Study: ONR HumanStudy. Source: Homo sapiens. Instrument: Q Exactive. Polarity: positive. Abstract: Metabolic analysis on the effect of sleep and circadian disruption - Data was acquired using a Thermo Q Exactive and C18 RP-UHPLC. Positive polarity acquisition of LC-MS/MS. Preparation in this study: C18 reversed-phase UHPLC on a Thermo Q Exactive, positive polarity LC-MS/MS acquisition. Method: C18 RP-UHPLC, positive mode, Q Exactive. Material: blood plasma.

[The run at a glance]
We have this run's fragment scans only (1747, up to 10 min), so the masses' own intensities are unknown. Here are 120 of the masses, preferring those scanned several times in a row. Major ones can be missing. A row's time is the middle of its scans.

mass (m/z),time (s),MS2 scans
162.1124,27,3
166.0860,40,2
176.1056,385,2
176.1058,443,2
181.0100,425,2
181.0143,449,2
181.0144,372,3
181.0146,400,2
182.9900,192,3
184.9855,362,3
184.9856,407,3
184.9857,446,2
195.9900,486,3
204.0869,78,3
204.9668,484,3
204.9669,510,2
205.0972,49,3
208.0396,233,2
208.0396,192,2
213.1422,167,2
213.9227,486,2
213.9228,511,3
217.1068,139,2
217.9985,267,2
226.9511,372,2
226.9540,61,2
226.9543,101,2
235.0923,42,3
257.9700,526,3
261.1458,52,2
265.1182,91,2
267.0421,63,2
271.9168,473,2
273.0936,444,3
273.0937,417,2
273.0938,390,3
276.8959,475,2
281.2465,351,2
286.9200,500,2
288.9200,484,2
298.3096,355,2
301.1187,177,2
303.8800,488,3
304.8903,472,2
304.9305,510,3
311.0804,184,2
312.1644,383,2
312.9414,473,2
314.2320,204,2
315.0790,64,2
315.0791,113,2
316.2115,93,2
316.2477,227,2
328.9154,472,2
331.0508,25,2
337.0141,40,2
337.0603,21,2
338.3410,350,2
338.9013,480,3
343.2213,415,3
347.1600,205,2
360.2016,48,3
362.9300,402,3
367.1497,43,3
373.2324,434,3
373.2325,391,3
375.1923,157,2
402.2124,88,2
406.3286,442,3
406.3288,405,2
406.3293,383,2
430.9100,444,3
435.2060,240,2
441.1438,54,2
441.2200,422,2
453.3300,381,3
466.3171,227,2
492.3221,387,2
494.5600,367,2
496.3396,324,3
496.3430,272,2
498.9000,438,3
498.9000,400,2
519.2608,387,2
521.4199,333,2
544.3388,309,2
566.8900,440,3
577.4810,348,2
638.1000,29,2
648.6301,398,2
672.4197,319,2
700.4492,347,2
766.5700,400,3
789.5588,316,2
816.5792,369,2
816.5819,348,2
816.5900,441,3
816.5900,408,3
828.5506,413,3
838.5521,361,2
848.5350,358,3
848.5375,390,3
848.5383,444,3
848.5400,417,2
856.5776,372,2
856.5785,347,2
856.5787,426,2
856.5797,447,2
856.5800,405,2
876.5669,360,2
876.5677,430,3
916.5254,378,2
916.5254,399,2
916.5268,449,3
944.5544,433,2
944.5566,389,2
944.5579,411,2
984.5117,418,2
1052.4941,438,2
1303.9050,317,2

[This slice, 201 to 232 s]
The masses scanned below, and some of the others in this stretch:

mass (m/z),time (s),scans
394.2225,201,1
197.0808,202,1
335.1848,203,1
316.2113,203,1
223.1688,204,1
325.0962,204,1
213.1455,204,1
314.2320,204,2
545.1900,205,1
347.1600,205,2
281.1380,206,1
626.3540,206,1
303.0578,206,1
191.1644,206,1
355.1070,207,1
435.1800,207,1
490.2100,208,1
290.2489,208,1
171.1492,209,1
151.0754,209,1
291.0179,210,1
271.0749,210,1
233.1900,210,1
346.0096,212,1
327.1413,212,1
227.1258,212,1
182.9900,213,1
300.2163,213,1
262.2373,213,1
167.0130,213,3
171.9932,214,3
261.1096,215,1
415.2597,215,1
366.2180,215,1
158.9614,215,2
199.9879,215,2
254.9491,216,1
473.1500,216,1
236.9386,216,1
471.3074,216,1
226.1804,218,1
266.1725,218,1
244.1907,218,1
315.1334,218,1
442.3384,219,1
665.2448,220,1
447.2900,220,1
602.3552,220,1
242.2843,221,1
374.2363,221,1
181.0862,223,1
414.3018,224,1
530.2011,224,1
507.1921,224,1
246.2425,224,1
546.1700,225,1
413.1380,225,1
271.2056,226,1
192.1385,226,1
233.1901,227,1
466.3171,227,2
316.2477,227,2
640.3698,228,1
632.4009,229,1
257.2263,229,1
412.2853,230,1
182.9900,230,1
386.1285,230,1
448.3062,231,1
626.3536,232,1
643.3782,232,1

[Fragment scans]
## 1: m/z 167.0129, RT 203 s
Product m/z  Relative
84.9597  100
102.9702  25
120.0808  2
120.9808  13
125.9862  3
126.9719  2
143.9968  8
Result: Reads as inorganic or metal-containing ion.

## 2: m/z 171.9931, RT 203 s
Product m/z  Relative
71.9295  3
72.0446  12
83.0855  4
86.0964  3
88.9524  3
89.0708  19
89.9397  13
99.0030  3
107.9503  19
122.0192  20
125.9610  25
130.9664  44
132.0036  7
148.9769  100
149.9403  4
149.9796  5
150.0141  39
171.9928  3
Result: Reads as inorganic or metal-containing ion.

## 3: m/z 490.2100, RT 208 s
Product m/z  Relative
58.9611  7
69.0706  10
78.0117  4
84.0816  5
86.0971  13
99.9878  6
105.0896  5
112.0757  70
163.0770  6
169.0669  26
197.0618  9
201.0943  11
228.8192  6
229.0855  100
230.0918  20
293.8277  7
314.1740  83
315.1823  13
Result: Ion C25H32NO9+, likely [M+H]+ of C25H31NO9; structure open. Likely class: Organooxygen compounds.
Peak assignments: 314.1740 C19H24NO3+; 229.0855 C14H13O3+; 112.0757 C6H10NO+; 86.0971 C5H12N+; 84.0816 C5H10N+; 69.0706 C5H9+
Possible structures for C25H31NO9 [M+H]+ (probability): COc1cc(C=CC=CC=CC(=O)N2CCCCC2)ccc1OC1OC(C(=O)O)C(O)C(O)C1O (in silico) (15%); not listed (85%)

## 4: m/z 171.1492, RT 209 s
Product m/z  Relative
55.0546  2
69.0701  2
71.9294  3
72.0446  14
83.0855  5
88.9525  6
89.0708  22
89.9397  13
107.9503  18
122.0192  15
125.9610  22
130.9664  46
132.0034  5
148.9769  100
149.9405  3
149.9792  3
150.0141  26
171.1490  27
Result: Tentative composition C9H19N2O+. Much of the strong signal is not assigned to this ion.

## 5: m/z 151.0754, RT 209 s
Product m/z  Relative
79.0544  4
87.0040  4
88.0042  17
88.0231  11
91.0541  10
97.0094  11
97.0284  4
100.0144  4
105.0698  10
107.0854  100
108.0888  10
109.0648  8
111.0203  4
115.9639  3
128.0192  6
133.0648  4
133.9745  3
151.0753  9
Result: Ion C9H11O2+, likely [M+H]+ of C9H10O2; structure open. Likely class: Benzene and substituted derivatives.
Peak assignments: 151.0753 C9H11O2+ (precursor); 133.0648 C9H9O+ (loss of H2O); 109.0648 C7H9O+ (loss of C2H2O); 107.0854 C8H11+ (loss of CO2); 105.0698 C8H9+ (loss of CH2O2); 91.0541 C7H7+ (loss of C2H4O2)
Possible structures for C9H10O2 [M+H]+ (probability): 3,4-Dimethylbenzoic acid, Cc1ccc(C(=O)O)cc1C (21%); 2,3-dimethylbenzoic acid, Cc1cccc(C(=O)O)c1C (8%); 3,5-dimethylbenzoic acid, Cc1cc(C)cc(C(=O)O)c1 (8%); 2,4-dimethylbenzoic acid, Cc1ccc(C(=O)O)c(C)c1 (5%); not listed (58%)

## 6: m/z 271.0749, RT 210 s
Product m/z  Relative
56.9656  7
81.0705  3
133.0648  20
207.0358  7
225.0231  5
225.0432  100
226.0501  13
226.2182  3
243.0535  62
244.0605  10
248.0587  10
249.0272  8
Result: Reads as siloxane background ion.

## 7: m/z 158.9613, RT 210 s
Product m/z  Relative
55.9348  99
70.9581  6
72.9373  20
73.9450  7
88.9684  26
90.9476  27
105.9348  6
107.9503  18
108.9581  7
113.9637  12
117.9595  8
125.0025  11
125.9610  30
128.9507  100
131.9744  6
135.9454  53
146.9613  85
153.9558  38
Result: Reads as salt cluster ion.

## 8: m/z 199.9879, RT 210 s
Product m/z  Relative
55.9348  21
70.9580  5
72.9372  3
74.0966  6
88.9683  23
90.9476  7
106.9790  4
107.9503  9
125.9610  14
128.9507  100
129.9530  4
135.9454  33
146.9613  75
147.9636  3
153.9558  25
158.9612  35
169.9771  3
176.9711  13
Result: Reads as inorganic or metal-containing ion.

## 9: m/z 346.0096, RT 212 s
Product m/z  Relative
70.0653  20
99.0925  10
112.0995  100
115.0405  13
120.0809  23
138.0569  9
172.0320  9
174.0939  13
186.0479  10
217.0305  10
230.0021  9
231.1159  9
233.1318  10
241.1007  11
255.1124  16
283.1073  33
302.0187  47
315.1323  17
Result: Neutral losses: CO2 to 302.0187. By mass alone: 120.0809 C8H10N+, 99.0925 C5H11N2+, 70.0653 C4H8N+. Often a marker: 120.0809 (phenylalanine immonium), 70.0653 (proline immonium); isomers are possible.

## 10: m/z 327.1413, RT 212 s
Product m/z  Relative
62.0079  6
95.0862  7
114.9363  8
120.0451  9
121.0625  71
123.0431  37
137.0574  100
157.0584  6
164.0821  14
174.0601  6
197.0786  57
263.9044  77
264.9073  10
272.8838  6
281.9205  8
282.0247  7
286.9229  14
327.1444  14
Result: Tentative composition C14H24NaO7+.
Peak assignments: 327.1444 C14H24NaO7+ (precursor); 197.0786 C8H14NaO4+; 164.0821 C10H12O2+•; 137.0574 C6H10NaO2+; 123.0431 C7H7O2+; 121.0625 C6H10NaO+; 95.0862 C7H11+

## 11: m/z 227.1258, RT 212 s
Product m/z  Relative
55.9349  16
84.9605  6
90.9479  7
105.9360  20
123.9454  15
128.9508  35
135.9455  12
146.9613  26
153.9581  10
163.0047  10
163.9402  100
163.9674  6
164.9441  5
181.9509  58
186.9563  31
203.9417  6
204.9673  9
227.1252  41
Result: Reads as inorganic or metal-containing ion.

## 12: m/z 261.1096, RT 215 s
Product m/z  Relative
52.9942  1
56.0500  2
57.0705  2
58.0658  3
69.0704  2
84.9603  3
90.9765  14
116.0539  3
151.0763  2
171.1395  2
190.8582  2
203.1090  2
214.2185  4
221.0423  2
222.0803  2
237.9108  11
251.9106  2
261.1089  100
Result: Reads as inorganic or metal-containing ion. This scan alone may not settle the call.

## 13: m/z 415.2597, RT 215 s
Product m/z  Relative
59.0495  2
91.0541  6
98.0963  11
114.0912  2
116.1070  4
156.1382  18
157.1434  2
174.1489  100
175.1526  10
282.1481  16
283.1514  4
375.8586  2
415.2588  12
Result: By mass alone: 98.0963 C6H12N+, 91.0541 C7H7+.

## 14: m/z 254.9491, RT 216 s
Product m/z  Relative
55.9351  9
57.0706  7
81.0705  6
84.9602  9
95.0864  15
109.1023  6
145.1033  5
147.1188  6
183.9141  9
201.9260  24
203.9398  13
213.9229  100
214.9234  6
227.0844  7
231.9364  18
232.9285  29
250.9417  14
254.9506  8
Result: Reads as inorganic or metal-containing ion.

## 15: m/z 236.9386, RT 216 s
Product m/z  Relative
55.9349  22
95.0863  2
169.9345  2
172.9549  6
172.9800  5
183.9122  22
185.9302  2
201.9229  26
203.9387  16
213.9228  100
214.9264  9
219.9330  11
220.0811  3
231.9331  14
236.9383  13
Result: Reads as inorganic or metal-containing ion.

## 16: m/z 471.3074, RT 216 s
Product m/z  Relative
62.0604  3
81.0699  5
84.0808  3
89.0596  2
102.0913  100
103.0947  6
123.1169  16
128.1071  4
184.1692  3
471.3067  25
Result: Tentative composition C24H43N2O7+.
Peak assignments: 471.3067 C24H43N2O7+ (precursor); 128.1071 C7H14NO+; 123.1169 C9H15+; 102.0913 C5H12NO+; 81.0699 C6H9+

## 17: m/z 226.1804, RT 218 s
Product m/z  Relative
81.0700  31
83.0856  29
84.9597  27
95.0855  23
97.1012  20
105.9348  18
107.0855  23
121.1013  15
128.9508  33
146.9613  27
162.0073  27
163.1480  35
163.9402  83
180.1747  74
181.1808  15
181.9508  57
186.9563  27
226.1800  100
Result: Composition C13H24NO2+; not identified further. This scan alone may not settle the call.

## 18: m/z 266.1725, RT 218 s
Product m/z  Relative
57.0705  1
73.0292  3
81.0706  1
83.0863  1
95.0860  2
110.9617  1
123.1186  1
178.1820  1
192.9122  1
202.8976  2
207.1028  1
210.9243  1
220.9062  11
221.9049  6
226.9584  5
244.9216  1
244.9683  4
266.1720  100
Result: Composition C13H25NNaO3+; not identified further. This ion alone may not settle the call.

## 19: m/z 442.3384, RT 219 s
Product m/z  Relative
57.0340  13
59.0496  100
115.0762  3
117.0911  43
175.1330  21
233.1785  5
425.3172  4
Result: Likely PPG (7), CC(O)COC(C)COC(C)COC(C)COC(C)COC(C)COC(C)CO (C21H44O8, [M+NH4]+). Likely class: Organooxygen compounds.
Peak assignments: 175.1330 C9H19O3+; 117.0911 C6H13O2+; 59.0496 C3H7O+; 57.0340 C3H5O+
Possible structures for C21H44O8 [M+NH4]+ (probability): PPG (7), CC(O)COC(C)COC(C)COC(C)COC(C)COC(C)COC(C)CO (86%); CC(O)COCC(C)OCC(C)OCC(C)OCC(C)OCC(C)OCC(C)O (3%); not listed (11%)

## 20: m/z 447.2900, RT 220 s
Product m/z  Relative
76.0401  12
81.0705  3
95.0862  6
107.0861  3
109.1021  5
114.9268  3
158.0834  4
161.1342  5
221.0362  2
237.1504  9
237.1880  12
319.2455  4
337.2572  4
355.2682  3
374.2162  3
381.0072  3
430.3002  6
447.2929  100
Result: Tentative composition C21H44NaO8+. This ion alone may not settle the call.

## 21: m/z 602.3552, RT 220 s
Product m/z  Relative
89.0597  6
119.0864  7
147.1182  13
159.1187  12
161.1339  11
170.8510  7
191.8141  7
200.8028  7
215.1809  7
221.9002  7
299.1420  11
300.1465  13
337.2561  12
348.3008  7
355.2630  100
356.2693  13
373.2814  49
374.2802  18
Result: By mass alone: 119.0864 C9H11+, 89.0597 C4H9O2+.

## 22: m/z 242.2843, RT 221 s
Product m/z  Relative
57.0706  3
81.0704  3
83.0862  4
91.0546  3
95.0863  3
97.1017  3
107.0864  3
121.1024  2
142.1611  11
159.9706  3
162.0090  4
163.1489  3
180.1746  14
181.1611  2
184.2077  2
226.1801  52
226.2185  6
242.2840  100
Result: Composition C16H36N+; not identified further. This scan alone may not settle the call.

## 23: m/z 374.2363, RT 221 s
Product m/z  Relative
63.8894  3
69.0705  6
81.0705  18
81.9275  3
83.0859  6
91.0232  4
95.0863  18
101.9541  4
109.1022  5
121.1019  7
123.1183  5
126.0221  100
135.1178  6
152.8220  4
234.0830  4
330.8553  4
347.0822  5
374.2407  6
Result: Tentative formulas, best first: C19H36NO4S+ 0.63. The first would be C19H35NO4S as [M+H]+. If C19H36NO4S+: assigned product ions: 135.1178 C10H15+, 126.0221 C2H8NO3S+, 121.1019 C9H13+, 109.1022 C8H13+, 95.0863 C7H11+, 83.0859 C6H11+, 81.0705 C6H9+, 69.0705 C5H9+.

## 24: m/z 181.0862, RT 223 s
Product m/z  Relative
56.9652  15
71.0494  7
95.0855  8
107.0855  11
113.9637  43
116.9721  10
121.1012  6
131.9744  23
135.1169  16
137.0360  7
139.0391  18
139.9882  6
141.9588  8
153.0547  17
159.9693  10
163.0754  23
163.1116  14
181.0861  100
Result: Ion C10H13O3+, likely [M+H]+ of C10H12O3; structure open.

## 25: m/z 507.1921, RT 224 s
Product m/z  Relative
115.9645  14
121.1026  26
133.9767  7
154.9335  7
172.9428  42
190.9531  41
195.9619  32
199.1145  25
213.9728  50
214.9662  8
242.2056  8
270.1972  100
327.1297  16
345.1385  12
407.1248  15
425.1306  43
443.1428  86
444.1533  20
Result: Neutral losses: C6H10O5 to 345.1385, C6H12O6 to 327.1297.

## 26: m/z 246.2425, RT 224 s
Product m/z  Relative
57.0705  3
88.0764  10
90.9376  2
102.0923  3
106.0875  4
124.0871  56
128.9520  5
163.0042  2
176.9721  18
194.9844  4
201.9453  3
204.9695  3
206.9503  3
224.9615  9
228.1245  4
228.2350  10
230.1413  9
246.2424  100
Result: Tentative composition C14H32NO2+.

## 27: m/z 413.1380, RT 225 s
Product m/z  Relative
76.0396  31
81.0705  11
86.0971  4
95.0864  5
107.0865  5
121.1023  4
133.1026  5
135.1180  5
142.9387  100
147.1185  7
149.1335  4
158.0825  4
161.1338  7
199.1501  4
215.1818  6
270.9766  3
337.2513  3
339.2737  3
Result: By mass alone: 95.0864 C7H11+, 81.0705 C6H9+, 76.0396 C2H6NO2+.

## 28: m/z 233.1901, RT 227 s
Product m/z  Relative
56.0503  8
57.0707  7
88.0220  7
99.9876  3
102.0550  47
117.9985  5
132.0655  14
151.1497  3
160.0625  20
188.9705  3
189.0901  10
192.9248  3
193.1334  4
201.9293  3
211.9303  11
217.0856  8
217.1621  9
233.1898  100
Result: By mass alone: 57.0707 C4H9+.

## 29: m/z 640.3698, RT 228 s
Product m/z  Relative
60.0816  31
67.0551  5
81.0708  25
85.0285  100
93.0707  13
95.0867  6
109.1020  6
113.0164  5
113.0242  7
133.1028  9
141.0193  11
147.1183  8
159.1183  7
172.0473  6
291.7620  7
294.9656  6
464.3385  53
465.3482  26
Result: Ion C33H54NO11+, likely [M+H]+ of C33H53NO11; structure open.
Peak assignments: 465.3482 C27H47NO5+•; 464.3385 C27H46NO5+; 141.0193 C6H5O4+; 113.0242 C5H5O3+; 109.1020 C8H13+; 95.0867 C7H11+; 93.0707 C7H9+; 85.0285 C4H5O2+; 81.0708 C6H9+; 67.0551 C5H7+; 60.0816 C3H10N+

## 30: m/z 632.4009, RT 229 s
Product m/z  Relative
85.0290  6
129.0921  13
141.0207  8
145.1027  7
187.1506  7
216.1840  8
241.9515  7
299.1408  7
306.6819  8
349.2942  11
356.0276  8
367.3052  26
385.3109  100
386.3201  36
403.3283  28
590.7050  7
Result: Tentative composition C32H58NO11+.
Peak assignments: 386.3201 C26H42O2+•; 349.2942 C19H41O5+; 299.1408 C22H19O+; 129.0921 C7H13O2+; 85.0290 C4H5O2+

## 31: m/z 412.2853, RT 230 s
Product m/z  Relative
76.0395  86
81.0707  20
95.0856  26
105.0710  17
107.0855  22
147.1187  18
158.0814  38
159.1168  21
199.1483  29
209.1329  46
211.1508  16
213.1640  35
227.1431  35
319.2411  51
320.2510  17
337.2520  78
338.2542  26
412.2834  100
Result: Composition C26H38NO3+; not identified further. Likely class: Steroids and steroid derivatives. May be an in-source fragment.
Peak assignments: 412.2834 C26H38NO3+ (precursor); 337.2520 C24H33O+ (loss of C2H5NO2); 320.2510 C24H32+•; 319.2411 C24H31+ (loss of C2H7NO3); 227.1431 C16H19O+; 213.1640 C16H21+; 209.1329 C16H17+; 199.1483 C15H19+; 159.1168 C12H15+; 158.0814 C7H12NO3+; 107.0855 C8H11+; 105.0710 C8H9+; 95.0856 C7H11+; 81.0707 C6H9+; 76.0395 C2H6NO2+

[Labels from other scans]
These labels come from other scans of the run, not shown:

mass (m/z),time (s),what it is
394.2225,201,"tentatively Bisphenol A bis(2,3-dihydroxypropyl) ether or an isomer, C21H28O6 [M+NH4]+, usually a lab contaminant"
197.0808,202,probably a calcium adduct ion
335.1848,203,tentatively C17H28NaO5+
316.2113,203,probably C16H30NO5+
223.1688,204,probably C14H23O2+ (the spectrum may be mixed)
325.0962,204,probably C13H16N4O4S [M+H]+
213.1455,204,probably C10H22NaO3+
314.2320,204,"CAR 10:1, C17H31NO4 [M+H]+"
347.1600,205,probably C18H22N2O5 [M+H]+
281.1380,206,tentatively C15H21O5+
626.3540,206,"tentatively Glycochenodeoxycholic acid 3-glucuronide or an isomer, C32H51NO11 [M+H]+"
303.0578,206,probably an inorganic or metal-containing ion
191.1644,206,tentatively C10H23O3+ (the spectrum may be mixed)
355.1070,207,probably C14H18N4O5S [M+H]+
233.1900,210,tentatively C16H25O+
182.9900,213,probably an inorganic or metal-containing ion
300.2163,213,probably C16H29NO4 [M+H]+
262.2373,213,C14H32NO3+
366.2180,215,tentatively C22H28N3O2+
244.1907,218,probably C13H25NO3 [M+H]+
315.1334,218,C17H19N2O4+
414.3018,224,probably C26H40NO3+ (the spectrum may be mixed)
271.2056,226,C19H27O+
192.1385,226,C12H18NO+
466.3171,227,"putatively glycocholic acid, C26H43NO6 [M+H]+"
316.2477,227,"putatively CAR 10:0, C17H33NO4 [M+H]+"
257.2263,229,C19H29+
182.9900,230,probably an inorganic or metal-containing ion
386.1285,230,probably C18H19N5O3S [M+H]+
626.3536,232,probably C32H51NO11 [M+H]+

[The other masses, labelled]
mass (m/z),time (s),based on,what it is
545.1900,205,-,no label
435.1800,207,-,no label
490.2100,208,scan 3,probably C25H31NO9 [M+H]+
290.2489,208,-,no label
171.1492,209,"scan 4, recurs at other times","tentatively C9H19N2O+ (the spectrum may be mixed) (perhaps background, or a peak's tail)"
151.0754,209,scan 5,probably C9H10O2 [M+H]+
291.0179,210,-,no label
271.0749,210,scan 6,probably a siloxane background ion
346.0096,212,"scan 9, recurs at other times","no label (perhaps background, or a peak's tail)"
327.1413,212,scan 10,tentatively C14H24NaO7+
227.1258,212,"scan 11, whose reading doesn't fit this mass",no label
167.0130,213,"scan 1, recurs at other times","probably an inorganic or metal-containing ion (perhaps background, or a peak's tail)"
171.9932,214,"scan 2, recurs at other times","probably an inorganic or metal-containing ion (perhaps background, or a peak's tail)"
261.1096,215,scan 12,probably an inorganic or metal-containing ion
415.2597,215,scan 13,no label
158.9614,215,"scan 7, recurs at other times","probably a salt cluster ion (perhaps background, or a peak's tail)"
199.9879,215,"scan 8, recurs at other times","probably an inorganic or metal-containing ion (perhaps background, or a peak's tail)"
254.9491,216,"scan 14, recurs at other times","probably an inorganic or metal-containing ion (perhaps background, or a peak's tail)"
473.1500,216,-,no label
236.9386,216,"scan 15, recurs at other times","probably an inorganic or metal-containing ion (perhaps background, or a peak's tail)"
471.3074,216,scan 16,tentatively C24H43N2O7+
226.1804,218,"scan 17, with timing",probably [M+H-H2O]+ of the molecule that gives 244.1907 (C13H25NO3)
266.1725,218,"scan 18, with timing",probably [M+Na]+ of the molecule that gives 244.1907 (C13H25NO3)
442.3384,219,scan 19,"likely PPG (7), C21H44O8 [M+NH4]+, usually a lab contaminant"
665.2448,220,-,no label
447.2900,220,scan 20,tentatively C21H44NaO8+
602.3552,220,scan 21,no label
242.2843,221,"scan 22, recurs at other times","probably C16H36N+ (perhaps background, or a peak's tail)"
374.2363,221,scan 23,no label
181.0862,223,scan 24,probably C10H12O3 [M+H]+
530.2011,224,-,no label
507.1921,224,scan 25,no label
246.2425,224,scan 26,tentatively C14H32NO2+
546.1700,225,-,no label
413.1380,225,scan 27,no label
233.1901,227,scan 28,no label
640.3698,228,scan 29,probably C33H53NO11 [M+H]+
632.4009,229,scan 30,tentatively C32H58NO11+
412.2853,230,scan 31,C26H38NO3+
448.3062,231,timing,probably [M+H-H2O]+ of the molecule that gives 466.3171 (putatively glycocholic acid)
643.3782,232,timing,probably [M+NH4]+ of the molecule that gives 626.3536 (C32H51NO11)

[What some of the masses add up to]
- At 218 s, 3 masses probably come from one molecule, C13H25NO3: 244.1907 [M+H]+, 266.1725 [M+Na]+ and 226.1804 [M+H-H2O]+.
- At 227 s, 2 masses probably come from one molecule, putatively glycocholic acid (C26H43NO6): 466.3171 [M+H]+ and 448.3062 [M+H-H2O]+.
- At 232 s, 2 masses probably come from one molecule, C32H51NO11: 626.3536 [M+H]+ and 643.3782 [M+NH4]+.